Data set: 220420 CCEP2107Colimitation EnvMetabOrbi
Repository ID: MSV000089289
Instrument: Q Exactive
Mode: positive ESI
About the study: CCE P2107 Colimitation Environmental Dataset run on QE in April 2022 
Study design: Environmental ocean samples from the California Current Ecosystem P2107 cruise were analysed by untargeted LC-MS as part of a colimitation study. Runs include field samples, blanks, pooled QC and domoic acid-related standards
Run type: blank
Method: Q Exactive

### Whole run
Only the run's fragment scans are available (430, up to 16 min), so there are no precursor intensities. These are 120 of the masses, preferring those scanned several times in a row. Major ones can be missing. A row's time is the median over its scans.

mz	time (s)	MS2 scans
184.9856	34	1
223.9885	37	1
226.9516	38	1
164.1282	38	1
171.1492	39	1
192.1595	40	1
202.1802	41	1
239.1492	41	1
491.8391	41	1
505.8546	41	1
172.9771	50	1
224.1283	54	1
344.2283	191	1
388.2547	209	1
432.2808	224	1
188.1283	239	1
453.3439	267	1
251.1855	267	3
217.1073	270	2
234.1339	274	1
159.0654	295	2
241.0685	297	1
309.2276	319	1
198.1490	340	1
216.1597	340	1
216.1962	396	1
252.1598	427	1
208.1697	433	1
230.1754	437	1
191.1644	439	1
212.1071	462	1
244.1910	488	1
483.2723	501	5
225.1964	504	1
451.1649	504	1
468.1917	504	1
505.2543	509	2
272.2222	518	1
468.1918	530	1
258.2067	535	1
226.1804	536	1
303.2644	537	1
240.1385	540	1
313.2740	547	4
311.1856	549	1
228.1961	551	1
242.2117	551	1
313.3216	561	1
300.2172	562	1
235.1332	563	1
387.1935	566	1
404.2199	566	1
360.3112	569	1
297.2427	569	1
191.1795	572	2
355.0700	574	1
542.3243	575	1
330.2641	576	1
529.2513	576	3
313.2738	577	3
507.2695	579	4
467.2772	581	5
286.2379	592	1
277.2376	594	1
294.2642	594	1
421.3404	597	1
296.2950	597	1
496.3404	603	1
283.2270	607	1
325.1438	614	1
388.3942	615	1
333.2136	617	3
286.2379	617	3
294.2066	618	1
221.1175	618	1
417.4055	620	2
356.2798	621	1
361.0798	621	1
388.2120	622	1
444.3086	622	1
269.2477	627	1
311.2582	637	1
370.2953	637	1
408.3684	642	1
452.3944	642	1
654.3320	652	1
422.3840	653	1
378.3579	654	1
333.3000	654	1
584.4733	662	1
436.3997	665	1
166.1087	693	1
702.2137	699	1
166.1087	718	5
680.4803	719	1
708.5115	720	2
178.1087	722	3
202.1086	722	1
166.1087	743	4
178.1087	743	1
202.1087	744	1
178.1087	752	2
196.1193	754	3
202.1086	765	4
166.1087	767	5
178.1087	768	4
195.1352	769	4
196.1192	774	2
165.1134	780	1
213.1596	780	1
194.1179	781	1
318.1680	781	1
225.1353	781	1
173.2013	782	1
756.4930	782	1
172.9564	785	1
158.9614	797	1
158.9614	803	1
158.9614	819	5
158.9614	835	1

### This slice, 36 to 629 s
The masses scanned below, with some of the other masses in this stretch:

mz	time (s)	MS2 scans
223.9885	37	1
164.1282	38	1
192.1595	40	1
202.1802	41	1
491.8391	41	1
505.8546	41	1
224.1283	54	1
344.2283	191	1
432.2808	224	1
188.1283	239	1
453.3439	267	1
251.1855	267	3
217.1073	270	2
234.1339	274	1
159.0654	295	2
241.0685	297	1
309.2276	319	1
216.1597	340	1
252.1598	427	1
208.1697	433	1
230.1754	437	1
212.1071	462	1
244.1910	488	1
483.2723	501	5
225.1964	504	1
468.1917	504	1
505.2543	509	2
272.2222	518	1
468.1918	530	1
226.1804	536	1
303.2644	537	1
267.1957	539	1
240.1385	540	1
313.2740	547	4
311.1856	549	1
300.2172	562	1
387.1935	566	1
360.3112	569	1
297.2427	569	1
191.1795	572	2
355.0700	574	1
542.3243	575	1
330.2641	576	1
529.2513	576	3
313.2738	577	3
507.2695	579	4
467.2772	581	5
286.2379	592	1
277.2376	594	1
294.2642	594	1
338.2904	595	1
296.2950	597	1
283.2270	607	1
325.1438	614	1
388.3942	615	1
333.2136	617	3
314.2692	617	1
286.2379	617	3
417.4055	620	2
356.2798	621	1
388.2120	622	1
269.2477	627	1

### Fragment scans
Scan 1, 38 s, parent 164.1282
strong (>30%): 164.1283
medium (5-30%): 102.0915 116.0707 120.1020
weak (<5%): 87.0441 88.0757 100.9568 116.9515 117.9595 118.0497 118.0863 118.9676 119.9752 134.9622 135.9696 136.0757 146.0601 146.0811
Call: Ion formula C7H18NO3+; adduct and structure open.
Ranked candidates for C7H18NO3 [M]+:
45% tris(2-hydroxyethyl)-methylazanium, C[N+](CCO)(CCO)CCO
55% not listed
Assigned peaks:
87.0441 = C4H7O2+
88.0757 = C4H10NO+ (C3H8O2 lost)
102.0915 = C5H12NO+ (C2H6O2 lost)
116.0707 = C5H10NO2+
118.0863 = C5H12NO2+ (C2H6O lost)
120.1020 = C5H14NO2+ (C2H4O lost)
164.1283 = precursor

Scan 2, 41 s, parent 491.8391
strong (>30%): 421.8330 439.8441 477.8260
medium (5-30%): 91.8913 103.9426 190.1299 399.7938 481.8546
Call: Likely inorganic or metal-containing ion.

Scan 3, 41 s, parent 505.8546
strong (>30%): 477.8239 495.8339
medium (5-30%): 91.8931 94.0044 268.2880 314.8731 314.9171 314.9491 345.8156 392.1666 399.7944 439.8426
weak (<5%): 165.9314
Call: Likely inorganic or metal-containing ion.

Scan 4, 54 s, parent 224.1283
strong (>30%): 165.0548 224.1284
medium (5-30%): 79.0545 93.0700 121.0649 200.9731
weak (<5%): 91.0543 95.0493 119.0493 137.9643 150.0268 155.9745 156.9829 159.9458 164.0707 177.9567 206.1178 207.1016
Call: Ion formula C12H18NO3+; adduct and structure open.
Assigned peaks:
79.0545 = C6H7+
91.0543 = C7H7+
93.0700 = C7H9+
119.0493 = C8H7O+
121.0649 = C8H9O+
164.0707 = C9H10NO2+ (C3H8O lost)
165.0548 = C9H9O3+ (C3H9N lost)
206.1178 = C12H16NO2+ (H2O lost)
224.1284 = precursor

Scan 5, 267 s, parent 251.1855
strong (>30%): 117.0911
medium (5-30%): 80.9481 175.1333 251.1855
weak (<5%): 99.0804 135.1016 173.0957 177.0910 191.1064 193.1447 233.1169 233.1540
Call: Ion C12H27O5+, likely [M+H]+ of C12H26O5; structure open.
Ranked candidates for C12H26O5 [M+H]+:
29% CC(O)COCC(C)OC(C)COCC(C)O
18% Tetrapropylene glycol, CC(O)COC(C)COC(C)COC(C)CO
17% CC(O)COC(C)COCC(C)OCC(C)O
9% 1-[2-[2-(2-hydroxypropoxy)propoxy]propoxy]propan-2-ol, CC(O)COCC(C)OCC(C)OCC(C)O
9% 3-[3-[3-(3-hydroxypropoxy)propoxy]propoxy]propan-1-ol, OCCCOCCCOCCCOCCCO
18% not listed
Assigned peaks:
117.0911 = C6H13O2+
175.1333 = C9H19O3+ (C3H8O2 lost)
251.1855 = precursor

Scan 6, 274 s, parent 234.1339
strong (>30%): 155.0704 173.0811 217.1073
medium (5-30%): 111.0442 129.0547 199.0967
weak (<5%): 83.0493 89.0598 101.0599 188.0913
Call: Ion formula C10H20NO5+; adduct and structure open.
Assigned peaks:
111.0442 = C6H7O2+
129.0547 = C6H9O3+
155.0704 = C8H11O3+
173.0811 = C8H13O4+ (C2H7NO lost)
199.0967 = C10H15O4+ (H2O + NH3 lost)
217.1073 = C10H17O5+ (NH3 lost)

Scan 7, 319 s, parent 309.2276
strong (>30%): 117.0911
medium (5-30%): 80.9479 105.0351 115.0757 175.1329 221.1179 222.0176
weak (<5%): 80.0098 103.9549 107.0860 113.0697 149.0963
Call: Ion C15H33O6+, likely [M+H]+ of C15H32O6; structure open. Class: Organooxygen compounds.
Ranked candidates for C15H32O6 [M+H]+:
19% PPG (5), CC(O)COC(C)COC(C)COC(C)COC(C)CO
10% OCCCOCCCOCCCOCCCOCCCO
8% CC(O)COCC(C)OC(C)COCC(C)OC(C)CO
5% CC(O)COC(C)COCC(C)OCC(C)OCC(C)O
3% CC(O)COCC(C)OCC(C)OCC(C)OCC(C)O (in silico)
55% not listed
Assigned peaks:
107.0860 = C8H11+
115.0757 = C6H11O2+
117.0911 = C6H13O2+
149.0963 = C10H13O+
175.1329 = C9H19O3+

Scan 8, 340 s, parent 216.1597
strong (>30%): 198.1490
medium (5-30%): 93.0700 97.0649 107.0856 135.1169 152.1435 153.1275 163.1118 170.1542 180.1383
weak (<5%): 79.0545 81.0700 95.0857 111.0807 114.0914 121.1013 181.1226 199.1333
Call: Level 3: related to the [M+H]+ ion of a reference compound, CCCC(C)CC(CN)CC(=O)O, with +CO (+27.9949 Da). Formula C11H21NO3, [M+H]+. Treat the relationship as a lead only.
Assigned peaks:
79.0545 = C6H7+
81.0700 = C6H9+
93.0700 = C7H9+
95.0857 = C7H11+
97.0649 = C6H9O+
107.0856 = C8H11+
111.0807 = C7H11O+
135.1169 = C10H15+
152.1435 = C10H18N+ (CH2O2 + H2O lost)
153.1275 = C10H17O+ (CH5NO2 lost)
163.1118 = C11H15O+ (2 H2O + NH3 lost)
170.1542 = C10H20NO+ (CH2O2 lost)
180.1383 = C11H18NO+ (2 H2O lost)
181.1226 = C11H17O2+ (H2O + NH3 lost)
198.1490 = C11H20NO2+ (H2O lost)
199.1333 = C11H19O3+ (NH3 lost)

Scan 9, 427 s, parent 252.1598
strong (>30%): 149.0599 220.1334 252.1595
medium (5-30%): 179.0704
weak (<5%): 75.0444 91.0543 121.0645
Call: Ion C14H22NO3+, likely [M+H]+ of C14H21NO3; structure open.
Ranked candidates for C14H21NO3 [M+H]+:
14% CCN(CC)C(=O)c1cccc(C(OC)OC)c1 (in silico)
4% N,N-diethyl-4-methoxy-3-(methoxymethyl)benzamide, CCN(CC)C(=O)c1ccc(OC)c(COC)c1
82% not listed
Assigned peaks:
149.0599 = C9H9O2+
179.0704 = C10H11O3+ (C4H11N lost)
220.1334 = C13H18NO2+ (CH4O lost)
252.1595 = precursor

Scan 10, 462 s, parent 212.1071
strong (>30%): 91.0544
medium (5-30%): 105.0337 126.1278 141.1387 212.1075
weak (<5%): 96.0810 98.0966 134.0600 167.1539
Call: Ion formula C14H14NO+; adduct and structure open.
Assigned peaks:
91.0544 = C7H7+
105.0337 = C7H5O+
212.1075 = precursor

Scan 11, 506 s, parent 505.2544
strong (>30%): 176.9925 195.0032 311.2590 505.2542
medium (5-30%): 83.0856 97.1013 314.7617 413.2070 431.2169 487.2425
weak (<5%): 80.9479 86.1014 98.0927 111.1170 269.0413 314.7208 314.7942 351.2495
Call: [M+Na]+ of LPG 16:1, C22H43O9P.
Assigned peaks:
83.0856 = C6H11+
97.1013 = C7H13+
111.1170 = C8H15+
176.9925 = C3H7NaO5P+
195.0032 = C3H9NaO6P+
311.2590 = C19H35O3+
413.2070 = C19H35NaO6P+ (C3H8O3 lost)
431.2169 = C19H37NaO7P+ (C3H6O2 lost)
487.2425 = C22H41NaO8P+ (H2O lost)
505.2542 = precursor

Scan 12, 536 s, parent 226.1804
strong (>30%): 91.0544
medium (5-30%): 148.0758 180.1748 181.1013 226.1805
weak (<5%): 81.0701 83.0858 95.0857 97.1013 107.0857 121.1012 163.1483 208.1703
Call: Ion formula C13H24NO2+; adduct and structure open.
Assigned peaks:
81.0701 = C6H9+
91.0544 = C7H7+
163.1483 = C12H19+ (CH5NO2 lost)
180.1748 = C12H22N+ (CH2O2 lost)
226.1805 = precursor

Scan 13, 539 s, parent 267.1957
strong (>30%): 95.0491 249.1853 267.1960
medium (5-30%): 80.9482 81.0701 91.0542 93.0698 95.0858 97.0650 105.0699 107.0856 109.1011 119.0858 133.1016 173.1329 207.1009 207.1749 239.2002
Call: Ion formula C16H27O3+; adduct and structure open.
Assigned peaks:
81.0701 = C6H9+
91.0542 = C7H7+
93.0698 = C7H9+
95.0491 = C6H7O+
95.0858 = C7H11+
97.0650 = C6H9O+
105.0699 = C8H9+
107.0856 = C8H11+
109.1011 = C8H13+
119.0858 = C9H11+
133.1016 = C10H13+
173.1329 = C13H17+
207.1749 = C14H23O+ (C2H4O2 lost)
239.2002 = C15H27O2+ (CO lost)
249.1853 = C16H25O2+ (H2O lost)
267.1960 = precursor

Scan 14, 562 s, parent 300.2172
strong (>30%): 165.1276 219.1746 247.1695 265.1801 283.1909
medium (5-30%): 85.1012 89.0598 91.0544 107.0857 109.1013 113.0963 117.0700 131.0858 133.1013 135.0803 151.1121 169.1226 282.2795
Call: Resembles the [M+NH4]+ spectrum of Isolactarorufin (CC1(C)CC2C(C1)C(C)(O)C13CC1(COC3=O)C2O, m/z 284.1856); the precursor differs by +CH4. Likely C16H26O4, observed as [M+NH4]+. The link is tentative.
Assigned peaks:
85.1012 = C6H13+
91.0544 = C7H7+
107.0857 = C8H11+
109.1013 = C8H13+
117.0700 = C9H9+
131.0858 = C10H11+
133.1013 = C10H13+
135.0803 = C9H11O+
151.1121 = C10H15O+
219.1746 = C15H23O+
247.1695 = C16H23O2+ (2 H2O + NH3 lost)
265.1801 = C16H25O3+ (H2O + NH3 lost)
283.1909 = C16H27O4+ (NH3 lost)

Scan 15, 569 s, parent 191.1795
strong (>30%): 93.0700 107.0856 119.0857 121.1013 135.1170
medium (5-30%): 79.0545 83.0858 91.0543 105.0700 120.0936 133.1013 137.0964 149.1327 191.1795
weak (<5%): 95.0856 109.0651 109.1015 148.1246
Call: Ion formula C14H23+; adduct and structure open.
Assigned peaks:
79.0545 = C6H7+
83.0858 = C6H11+
91.0543 = C7H7+
93.0700 = C7H9+ (C7H14 lost)
95.0856 = C7H11+ (C7H12 lost)
105.0700 = C8H9+ (C6H14 lost)
107.0856 = C8H11+ (C6H12 lost)
119.0857 = C9H11+ (C5H12 lost)
121.1013 = C9H13+ (C5H10 lost)
133.1013 = C10H13+ (C4H10 lost)
135.1170 = C10H15+ (C4H8 lost)
149.1327 = C11H17+ (C3H6 lost)
191.1795 = precursor

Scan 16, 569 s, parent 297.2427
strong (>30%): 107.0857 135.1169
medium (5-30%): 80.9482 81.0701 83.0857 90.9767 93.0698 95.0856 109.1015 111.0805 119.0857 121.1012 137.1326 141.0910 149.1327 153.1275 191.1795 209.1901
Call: Ion formula C18H33O3+; adduct and structure open.
Assigned peaks:
81.0701 = C6H9+
83.0857 = C6H11+
93.0698 = C7H9+
95.0856 = C7H11+
107.0857 = C8H11+
109.1015 = C8H13+
111.0805 = C7H11O+
119.0857 = C9H11+
121.1012 = C9H13+
135.1169 = C10H15+
137.1326 = C10H17+
141.0910 = C8H13O2+
149.1327 = C11H17+
153.1275 = C10H17O+
191.1795 = C14H23+
209.1901 = C14H25O+ (C4H8O2 lost)

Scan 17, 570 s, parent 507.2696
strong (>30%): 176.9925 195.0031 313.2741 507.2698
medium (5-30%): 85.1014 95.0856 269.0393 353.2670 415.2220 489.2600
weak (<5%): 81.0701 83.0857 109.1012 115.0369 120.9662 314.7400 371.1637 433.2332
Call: [M+Na]+ of LPG 16:0, C22H45O9P.
Assigned peaks:
83.0857 = C6H11+
85.1014 = C6H13+
95.0856 = C7H11+
115.0369 = C3H8NaO3+
176.9925 = C3H7NaO5P+
195.0031 = C3H9NaO6P+
313.2741 = C19H37O3+
353.2670 = C19H38NaO4+
415.2220 = C19H37NaO6P+ (C3H8O3 lost)
433.2332 = C19H39NaO7P+ (C3H6O2 lost)
489.2600 = C22H43NaO8P+ (H2O lost)
507.2698 = precursor

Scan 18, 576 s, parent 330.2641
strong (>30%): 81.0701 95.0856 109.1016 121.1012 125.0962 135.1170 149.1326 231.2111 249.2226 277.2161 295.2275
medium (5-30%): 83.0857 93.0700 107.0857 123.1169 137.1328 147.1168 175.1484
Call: Ion formula C18H36NO4+; adduct and structure open.
Assigned peaks:
81.0701 = C6H9+
83.0857 = C6H11+
93.0700 = C7H9+
95.0856 = C7H11+
107.0857 = C8H11+
109.1016 = C8H13+
121.1012 = C9H13+
123.1169 = C9H15+
125.0962 = C8H13O+
135.1170 = C10H15+
137.1328 = C10H17+
147.1168 = C11H15+
149.1326 = C11H17+
175.1484 = C13H19+
231.2111 = C17H27+
249.2226 = C17H29O+
277.2161 = C18H29O2+ (2 H2O + NH3 lost)
295.2275 = C18H31O3+ (H2O + NH3 lost)

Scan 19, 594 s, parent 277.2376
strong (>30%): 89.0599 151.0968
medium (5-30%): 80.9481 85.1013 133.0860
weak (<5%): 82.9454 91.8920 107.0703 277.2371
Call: Likely 2-[2-(2-nonoxyethoxy)ethoxy]ethanol, CCCCCCCCCOCCOCCOCCO (C15H32O4, [M+H]+).
Ranked candidates for C15H32O4 [M+H]+:
74% 2-[2-(2-nonoxyethoxy)ethoxy]ethanol, CCCCCCCCCOCCOCCOCCO
3% 2-[2-[2-(2-methyloctoxy)ethoxy]ethoxy]ethanol, CCCCCCC(C)COCCOCCOCCO
23% not listed
Assigned peaks:
85.1013 = C6H13+ (piece *CCCCCC)
151.0968 = C6H15O4+ (piece *OCCOCCOCCO)
277.2371 = precursor

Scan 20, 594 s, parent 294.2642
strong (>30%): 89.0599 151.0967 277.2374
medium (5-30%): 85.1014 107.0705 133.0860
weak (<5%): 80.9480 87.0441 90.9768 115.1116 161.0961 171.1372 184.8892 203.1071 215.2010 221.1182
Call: Appears at about the same time as scan 19, and the two masses fit one molecule, C15H32O4, as [M+H]+ there and [M+NH4]+ here. So this ion is probably C15H36NO4+.
Ranked candidates for C15H32O4 [M+NH4]+:
45% 2-[2-(2-nonoxyethoxy)ethoxy]ethanol, CCCCCCCCCOCCOCCOCCO
4% 2-[2-[2-(7-methyloctoxy)ethoxy]ethoxy]ethanol, CC(C)CCCCCCOCCOCCOCCO
51% not listed
Assigned peaks:
85.1014 = C6H13+
107.0705 = C4H11O3+
151.0967 = C6H15O4+
277.2374 = C15H33O4+ (NH3 lost)

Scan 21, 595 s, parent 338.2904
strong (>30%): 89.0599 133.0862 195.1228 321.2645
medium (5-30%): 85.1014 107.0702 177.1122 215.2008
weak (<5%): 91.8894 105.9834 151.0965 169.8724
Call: Ion C17H40NO5+, likely [M+NH4]+ of C17H36O5; structure open.
Ranked candidates for C17H36O5 [M+NH4]+:
34% 2-[2-[2-(2-nonoxyethoxy)ethoxy]ethoxy]ethanol, CCCCCCCCCOCCOCCOCCOCCO
6% 2-[2-[2-[2-(7-methyloctoxy)ethoxy]ethoxy]ethoxy]ethanol, CC(C)CCCCCCOCCOCCOCCOCCO
60% not listed
Assigned peaks:
85.1014 = C6H13+
107.0702 = C4H11O3+
195.1228 = C8H19O5+
321.2645 = C17H37O5+ (NH3 lost)

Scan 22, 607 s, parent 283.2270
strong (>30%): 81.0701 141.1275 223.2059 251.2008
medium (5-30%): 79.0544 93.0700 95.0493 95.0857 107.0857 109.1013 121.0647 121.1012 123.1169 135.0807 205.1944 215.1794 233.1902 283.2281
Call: Ion formula C17H31O3+; adduct and structure open.
Assigned peaks:
79.0544 = C6H7+
81.0701 = C6H9+
93.0700 = C7H9+
95.0493 = C6H7O+
95.0857 = C7H11+
107.0857 = C8H11+
109.1013 = C8H13+
121.0647 = C8H9O+
121.1012 = C9H13+
123.1169 = C9H15+
135.0807 = C9H11O+
141.1275 = C9H17O+
205.1944 = C15H25+ (C2H6O3 lost)
215.1794 = C16H23+
223.2059 = C15H27O+ (C2H4O2 lost)
233.1902 = C16H25O+
251.2008 = C16H27O2+ (CH4O lost)
283.2281 = precursor

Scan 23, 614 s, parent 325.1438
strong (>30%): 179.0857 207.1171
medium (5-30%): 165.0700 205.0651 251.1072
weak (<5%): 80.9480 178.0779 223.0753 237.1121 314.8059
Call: Ion C20H21O4+, likely [M+H]+ of C20H20O4; structure open.
Assigned peaks:
165.0700 = C13H9+
179.0857 = C14H11+
205.0651 = C15H9O+
207.1171 = C16H15+
251.1072 = C17H15O2+ (C3H6O2 lost)

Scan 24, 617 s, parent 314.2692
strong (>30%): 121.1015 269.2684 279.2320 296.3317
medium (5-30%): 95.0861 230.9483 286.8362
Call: Ion formula C18H36NO3+; adduct and structure open.
Assigned peaks:
95.0861 = C7H11+
121.1015 = C9H13+
279.2320 = C18H31O2+ (H2O + NH3 lost)

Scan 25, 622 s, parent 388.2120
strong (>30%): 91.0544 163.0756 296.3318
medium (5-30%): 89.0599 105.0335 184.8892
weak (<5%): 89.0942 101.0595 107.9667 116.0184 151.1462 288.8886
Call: Ion formula C22H30NO5+; adduct and structure open.
Assigned peaks:
91.0544 = C7H7+
105.0335 = C7H5O+
163.0756 = C10H11O2+

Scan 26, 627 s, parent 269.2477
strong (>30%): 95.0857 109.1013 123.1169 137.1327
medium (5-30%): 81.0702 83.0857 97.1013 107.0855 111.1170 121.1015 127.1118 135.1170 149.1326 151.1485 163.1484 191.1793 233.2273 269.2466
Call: Ion C17H33O2+, likely [M+H]+ of C17H32O2; structure open.
Assigned peaks:
81.0702 = C6H9+
83.0857 = C6H11+
95.0857 = C7H11+
97.1013 = C7H13+
107.0855 = C8H11+
109.1013 = C8H13+
111.1170 = C8H15+
121.1015 = C9H13+
123.1169 = C9H15+
127.1118 = C8H15O+
135.1170 = C10H15+
137.1327 = C10H17+
151.1485 = C11H19+
191.1793 = C14H23+
233.2273 = C17H29+ (2 H2O lost)
269.2466 = precursor

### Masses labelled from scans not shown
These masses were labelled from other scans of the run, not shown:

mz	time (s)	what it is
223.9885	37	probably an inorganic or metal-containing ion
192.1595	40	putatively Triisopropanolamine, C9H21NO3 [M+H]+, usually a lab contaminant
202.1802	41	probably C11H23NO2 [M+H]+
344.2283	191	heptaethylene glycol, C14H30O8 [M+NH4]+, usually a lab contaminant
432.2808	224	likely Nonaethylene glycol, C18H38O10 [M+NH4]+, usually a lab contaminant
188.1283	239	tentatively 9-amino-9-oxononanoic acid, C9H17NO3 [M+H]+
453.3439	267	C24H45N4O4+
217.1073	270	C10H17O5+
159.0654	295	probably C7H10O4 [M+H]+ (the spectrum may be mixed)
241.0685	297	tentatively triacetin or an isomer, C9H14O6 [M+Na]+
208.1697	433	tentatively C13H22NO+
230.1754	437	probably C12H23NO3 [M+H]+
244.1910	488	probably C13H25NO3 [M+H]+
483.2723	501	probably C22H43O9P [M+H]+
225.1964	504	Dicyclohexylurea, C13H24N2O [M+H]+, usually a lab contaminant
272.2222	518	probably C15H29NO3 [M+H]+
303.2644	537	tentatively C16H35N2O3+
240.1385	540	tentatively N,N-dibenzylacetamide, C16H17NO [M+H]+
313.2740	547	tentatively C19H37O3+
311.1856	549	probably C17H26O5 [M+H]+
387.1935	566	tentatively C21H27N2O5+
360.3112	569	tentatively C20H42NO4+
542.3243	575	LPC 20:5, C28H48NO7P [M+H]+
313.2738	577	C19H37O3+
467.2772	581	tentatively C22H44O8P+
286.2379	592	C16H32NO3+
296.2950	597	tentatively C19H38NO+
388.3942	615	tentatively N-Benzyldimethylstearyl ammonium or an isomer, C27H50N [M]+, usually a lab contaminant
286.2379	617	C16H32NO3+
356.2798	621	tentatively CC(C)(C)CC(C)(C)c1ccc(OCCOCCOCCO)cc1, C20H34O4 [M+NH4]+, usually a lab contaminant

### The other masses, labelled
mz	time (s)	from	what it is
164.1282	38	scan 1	C7H18NO3+
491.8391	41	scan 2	probably an inorganic or metal-containing ion
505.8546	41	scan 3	probably an inorganic or metal-containing ion
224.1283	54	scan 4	C12H18NO3+
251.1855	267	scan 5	probably C12H26O5 [M+H]+
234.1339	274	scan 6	C10H20NO5+
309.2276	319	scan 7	probably C15H32O6 [M+H]+
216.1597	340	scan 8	probably C11H21NO3 [M+H]+
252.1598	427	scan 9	probably C14H21NO3 [M+H]+
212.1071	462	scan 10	C14H14NO+
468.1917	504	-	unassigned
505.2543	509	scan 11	LPG 16:1, C22H43O9P [M+Na]+
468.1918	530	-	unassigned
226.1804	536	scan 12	C13H24NO2+
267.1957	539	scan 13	C16H27O3+
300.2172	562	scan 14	probably C16H26O4 [M+NH4]+
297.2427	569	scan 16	C18H33O3+
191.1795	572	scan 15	C14H23+
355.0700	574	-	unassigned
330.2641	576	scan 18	C18H36NO4+
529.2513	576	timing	probably [M+2Na-H]+ of the molecule that gives 507.2695 (LPG 16:0)
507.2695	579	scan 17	LPG 16:0, C22H45O9P [M+Na]+
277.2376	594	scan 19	likely 2-[2-(2-nonoxyethoxy)ethoxy]ethanol, C15H32O4 [M+H]+, usually a lab contaminant
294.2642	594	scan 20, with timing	probably [M+NH4]+ of the molecule that gives 277.2376 (likely 2-[2-(2-nonoxyethoxy)ethoxy]ethanol), usually a lab contaminant
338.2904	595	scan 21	probably C17H36O5 [M+NH4]+
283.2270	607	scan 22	C17H31O3+
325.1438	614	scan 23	probably C20H20O4 [M+H]+
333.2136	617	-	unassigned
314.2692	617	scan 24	C18H36NO3+
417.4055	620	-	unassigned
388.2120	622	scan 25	C22H30NO5+
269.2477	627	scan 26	probably C17H32O2 [M+H]+

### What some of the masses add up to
- At 579 s, 2 masses probably come from one molecule, LPG 16:0 (C22H45O9P): 507.2695 [M+Na]+ and 529.2513 [M+2Na-H]+.
- At 594 s, 2 masses probably come from one molecule, likely 2-[2-(2-nonoxyethoxy)ethoxy]ethanol (C15H32O4), usually a lab contaminant: 277.2376 [M+H]+ and 294.2642 [M+NH4]+.